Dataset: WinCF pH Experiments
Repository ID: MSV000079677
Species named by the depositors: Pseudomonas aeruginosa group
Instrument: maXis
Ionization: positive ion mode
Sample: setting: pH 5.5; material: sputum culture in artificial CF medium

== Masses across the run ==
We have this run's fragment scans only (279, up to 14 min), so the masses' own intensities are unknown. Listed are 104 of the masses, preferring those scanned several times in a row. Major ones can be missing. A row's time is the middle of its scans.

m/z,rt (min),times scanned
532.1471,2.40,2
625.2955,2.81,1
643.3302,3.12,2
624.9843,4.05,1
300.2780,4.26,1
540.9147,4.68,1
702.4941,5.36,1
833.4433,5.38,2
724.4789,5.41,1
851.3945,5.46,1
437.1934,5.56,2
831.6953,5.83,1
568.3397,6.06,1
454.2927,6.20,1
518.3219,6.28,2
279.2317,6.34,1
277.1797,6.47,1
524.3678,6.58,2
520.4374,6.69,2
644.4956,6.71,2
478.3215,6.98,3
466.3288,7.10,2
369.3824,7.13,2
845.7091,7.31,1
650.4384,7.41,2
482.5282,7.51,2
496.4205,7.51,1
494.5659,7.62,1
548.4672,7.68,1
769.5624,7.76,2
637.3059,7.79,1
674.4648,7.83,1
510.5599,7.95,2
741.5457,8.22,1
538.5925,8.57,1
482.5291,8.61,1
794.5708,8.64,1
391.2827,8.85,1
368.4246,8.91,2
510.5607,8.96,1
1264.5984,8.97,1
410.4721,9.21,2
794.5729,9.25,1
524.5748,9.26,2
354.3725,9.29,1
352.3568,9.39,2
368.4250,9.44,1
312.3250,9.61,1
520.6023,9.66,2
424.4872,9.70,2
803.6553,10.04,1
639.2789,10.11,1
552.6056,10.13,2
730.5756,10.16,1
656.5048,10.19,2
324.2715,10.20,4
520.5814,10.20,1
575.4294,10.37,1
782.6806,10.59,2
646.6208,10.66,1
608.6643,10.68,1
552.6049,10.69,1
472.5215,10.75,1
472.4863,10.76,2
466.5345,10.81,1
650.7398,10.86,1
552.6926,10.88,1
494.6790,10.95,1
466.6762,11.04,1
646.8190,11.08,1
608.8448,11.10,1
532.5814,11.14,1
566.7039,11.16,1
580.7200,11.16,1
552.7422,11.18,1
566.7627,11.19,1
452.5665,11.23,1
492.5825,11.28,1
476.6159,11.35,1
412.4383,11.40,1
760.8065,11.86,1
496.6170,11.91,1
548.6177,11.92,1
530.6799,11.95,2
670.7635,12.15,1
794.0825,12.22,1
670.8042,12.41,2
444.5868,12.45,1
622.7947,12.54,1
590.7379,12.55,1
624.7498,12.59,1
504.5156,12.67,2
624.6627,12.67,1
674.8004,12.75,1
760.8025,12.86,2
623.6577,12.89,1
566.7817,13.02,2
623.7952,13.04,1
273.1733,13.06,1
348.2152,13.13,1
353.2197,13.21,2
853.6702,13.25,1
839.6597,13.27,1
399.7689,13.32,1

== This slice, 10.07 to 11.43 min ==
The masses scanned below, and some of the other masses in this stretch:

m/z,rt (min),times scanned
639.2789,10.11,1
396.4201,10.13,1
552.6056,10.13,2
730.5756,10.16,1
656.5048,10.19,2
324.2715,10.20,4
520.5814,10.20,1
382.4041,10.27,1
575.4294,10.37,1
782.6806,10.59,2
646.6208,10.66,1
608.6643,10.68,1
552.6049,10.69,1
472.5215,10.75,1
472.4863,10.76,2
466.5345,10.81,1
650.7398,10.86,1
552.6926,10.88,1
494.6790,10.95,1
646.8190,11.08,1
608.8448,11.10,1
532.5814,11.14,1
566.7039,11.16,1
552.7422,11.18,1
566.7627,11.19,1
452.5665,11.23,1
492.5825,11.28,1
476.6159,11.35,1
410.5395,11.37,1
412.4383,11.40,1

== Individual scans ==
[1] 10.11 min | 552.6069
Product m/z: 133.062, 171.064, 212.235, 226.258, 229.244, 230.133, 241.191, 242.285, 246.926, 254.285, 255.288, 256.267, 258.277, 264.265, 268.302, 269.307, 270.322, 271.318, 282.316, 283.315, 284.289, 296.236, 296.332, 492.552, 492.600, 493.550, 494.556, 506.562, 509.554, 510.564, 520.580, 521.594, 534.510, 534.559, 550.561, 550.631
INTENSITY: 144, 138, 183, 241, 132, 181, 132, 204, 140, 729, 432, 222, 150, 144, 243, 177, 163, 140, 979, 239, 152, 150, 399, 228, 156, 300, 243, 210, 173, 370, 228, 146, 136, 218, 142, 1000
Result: Ion formula probably C37H78NO+. Much of the strong signal is not assigned to this ion.

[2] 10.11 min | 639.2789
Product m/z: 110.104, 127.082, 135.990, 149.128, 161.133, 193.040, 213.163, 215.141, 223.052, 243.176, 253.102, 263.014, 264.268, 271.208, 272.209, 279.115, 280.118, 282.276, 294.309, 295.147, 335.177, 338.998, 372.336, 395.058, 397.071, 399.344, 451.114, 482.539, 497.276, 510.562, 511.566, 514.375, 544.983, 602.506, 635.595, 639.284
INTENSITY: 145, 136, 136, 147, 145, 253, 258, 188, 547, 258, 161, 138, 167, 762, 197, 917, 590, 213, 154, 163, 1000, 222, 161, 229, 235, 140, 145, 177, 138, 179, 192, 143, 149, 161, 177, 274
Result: Fragments with one fitting formula: 161.133 C12H17+, 149.128 C6H17N2O2+. No formula scored well. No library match.

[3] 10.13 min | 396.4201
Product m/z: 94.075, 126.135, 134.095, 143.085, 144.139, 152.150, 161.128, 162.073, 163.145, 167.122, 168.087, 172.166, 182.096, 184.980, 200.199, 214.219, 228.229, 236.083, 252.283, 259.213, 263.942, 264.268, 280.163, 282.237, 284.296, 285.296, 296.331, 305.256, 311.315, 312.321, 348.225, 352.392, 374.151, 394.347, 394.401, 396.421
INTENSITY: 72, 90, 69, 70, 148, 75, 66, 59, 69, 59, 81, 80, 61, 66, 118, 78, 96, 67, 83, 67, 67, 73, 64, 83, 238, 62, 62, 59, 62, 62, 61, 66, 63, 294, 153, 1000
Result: Ion formula probably C26H54NO+.

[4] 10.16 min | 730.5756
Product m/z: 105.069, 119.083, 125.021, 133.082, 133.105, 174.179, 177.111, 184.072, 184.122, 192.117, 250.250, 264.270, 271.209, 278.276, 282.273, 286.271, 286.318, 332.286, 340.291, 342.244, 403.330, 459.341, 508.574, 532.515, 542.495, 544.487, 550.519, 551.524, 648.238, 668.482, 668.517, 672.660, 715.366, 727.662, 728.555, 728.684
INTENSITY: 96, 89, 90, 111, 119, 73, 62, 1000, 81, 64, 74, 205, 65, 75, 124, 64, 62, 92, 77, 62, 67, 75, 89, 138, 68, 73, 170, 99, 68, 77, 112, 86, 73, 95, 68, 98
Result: Ion formula probably C41H81NO7P+. Confidence 0.85.
Peak assignments: 668.517: C39H73O6P+•; 550.519: C35H68NO3+; 544.487: C32H67NO3P+; 342.244: C22H32NO2+; 264.270: C18H34N+; 184.072: C5H15NO4P+; 105.069: C8H9+

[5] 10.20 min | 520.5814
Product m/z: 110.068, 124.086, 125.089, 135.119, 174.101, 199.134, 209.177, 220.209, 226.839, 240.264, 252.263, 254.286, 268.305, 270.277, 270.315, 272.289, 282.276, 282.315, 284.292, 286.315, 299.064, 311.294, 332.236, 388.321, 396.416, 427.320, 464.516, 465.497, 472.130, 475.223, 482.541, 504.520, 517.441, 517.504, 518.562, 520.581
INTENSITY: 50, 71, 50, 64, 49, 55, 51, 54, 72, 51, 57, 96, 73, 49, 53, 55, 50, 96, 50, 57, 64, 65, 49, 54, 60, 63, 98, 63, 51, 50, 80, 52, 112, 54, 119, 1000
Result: Ion formula probably C36H74N+.

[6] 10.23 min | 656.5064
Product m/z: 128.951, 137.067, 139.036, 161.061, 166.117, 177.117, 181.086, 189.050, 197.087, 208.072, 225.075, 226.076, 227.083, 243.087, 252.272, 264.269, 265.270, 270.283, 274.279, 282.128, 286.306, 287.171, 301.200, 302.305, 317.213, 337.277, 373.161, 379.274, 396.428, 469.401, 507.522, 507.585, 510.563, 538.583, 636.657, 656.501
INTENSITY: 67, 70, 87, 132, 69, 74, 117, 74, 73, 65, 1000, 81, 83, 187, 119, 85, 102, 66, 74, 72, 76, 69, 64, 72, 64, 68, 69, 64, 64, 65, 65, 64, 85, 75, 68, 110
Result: Ion formula probably C37H70NO8+. This scan alone may not settle the call. Confidence 0.63.
Peak assignments: 656.501: C37H70NO8+ (precursor); 302.305: C18H40NO2+; 301.200: C16H29O5+; 264.269: C18H34N+; 243.087: C11H15O6+; 225.075: C11H13O5+; 181.086: C10H13O3+

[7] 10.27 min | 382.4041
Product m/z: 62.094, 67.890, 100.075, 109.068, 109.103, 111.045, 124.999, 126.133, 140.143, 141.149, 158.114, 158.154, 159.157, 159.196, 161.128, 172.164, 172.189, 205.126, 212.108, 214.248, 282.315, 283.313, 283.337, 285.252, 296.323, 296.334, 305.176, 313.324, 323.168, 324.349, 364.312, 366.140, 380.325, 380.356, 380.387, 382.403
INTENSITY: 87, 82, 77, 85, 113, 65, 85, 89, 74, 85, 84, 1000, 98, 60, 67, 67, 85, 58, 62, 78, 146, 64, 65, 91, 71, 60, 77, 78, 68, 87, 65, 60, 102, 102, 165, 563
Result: Ion formula probably C25H52NO+. Confidence 0.81.
Peak assignments: 382.403: C25H52NO+ (precursor); 283.337: C20H43+ loss of C5H9NO; 282.315: C19H40N+; 158.154: C9H20NO+; 140.143: C9H18N+; 100.075: C5H10NO+

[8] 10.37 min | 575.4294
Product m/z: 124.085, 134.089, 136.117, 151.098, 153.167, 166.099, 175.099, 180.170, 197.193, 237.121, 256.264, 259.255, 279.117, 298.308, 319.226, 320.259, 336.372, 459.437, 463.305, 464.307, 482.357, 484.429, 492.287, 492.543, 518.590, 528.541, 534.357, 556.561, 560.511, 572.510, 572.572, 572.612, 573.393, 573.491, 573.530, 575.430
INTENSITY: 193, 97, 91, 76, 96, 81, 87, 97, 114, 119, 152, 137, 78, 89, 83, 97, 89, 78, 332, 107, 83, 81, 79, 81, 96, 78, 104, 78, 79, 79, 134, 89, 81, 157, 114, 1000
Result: Ion formula probably C33H60NaO6+. This ion alone may not settle the call.

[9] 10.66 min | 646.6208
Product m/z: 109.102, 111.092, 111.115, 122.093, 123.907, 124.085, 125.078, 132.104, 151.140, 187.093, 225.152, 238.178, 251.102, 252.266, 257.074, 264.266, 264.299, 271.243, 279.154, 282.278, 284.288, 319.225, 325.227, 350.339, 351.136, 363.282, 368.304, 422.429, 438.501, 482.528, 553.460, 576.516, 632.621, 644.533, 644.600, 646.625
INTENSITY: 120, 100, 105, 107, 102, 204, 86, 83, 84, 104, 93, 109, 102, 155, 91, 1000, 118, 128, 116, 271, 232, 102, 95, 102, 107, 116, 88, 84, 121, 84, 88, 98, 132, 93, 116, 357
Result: Fragments with one fitting formula: 111.092 C6H11N2+, 109.102 C8H13+. No formula scored well. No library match.

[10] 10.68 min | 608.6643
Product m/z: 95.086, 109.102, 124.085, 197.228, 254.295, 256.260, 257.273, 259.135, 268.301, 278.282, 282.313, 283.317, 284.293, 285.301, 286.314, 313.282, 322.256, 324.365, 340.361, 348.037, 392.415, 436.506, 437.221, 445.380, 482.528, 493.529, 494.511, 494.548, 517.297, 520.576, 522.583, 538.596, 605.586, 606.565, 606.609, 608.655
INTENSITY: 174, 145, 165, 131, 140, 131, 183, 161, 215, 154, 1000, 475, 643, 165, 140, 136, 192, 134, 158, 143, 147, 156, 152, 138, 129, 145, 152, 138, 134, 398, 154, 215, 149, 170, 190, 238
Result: Fragments with one fitting formula: 95.086 C7H11+. No formula scored well. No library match.

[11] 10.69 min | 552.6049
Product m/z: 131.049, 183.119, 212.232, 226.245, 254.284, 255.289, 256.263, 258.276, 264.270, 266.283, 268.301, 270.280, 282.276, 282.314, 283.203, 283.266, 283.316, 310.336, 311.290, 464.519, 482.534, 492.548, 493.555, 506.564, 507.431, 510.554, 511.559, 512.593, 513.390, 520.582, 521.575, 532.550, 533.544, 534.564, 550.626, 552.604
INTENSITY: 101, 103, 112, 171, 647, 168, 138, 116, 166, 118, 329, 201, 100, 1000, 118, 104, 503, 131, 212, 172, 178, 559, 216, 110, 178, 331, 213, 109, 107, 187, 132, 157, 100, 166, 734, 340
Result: Ion formula probably C37H78NO+. This scan alone may not settle the call.

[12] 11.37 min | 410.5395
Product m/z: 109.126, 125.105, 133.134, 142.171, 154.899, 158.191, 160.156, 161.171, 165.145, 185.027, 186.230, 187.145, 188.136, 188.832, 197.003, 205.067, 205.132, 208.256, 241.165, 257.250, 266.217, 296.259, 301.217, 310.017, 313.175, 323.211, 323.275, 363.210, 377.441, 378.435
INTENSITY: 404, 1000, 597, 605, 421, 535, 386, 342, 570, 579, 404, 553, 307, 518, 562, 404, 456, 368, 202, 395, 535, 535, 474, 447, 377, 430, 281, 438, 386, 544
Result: Fragments with one fitting formula: 160.156 C6H18N5+, 158.191 C10H24N+, 133.134 C6H17N2O+. No formula scored well. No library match.

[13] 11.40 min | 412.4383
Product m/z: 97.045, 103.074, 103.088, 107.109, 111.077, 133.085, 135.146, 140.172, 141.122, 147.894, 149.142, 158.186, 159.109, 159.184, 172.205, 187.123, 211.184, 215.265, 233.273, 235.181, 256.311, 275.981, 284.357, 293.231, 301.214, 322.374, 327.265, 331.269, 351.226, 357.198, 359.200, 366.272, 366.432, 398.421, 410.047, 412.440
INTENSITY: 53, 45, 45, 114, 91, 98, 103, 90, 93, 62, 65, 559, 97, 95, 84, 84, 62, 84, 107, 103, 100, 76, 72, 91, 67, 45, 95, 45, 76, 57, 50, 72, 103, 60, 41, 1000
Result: Neutral losses: CH2O2 to 366.432. Fragments with one fitting formula: 159.184 C9H23N2+. No formula scored well. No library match.

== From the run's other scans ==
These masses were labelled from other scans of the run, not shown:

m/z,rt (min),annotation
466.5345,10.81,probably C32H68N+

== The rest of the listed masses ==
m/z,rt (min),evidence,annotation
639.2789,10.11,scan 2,unlabelled
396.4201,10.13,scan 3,tentatively C26H54NO+
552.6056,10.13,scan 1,tentatively C37H78NO+ (the spectrum may be mixed)
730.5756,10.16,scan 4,tentatively C41H81NO7P+
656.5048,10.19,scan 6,tentatively C37H70NO8+
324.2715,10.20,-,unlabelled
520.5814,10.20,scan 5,tentatively C36H74N+
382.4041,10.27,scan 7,tentatively C25H52NO+
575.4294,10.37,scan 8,tentatively C33H60NaO6+
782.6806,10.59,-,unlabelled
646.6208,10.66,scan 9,unlabelled
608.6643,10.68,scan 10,unlabelled
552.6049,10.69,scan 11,tentatively C37H78NO+
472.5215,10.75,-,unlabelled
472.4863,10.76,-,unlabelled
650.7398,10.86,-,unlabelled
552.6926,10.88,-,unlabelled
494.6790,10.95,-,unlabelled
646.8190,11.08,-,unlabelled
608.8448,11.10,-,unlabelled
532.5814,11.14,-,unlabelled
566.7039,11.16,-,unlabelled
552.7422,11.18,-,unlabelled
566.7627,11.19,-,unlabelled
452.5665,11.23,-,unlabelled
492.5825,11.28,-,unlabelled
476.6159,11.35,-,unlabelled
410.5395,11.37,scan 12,unlabelled
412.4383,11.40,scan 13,unlabelled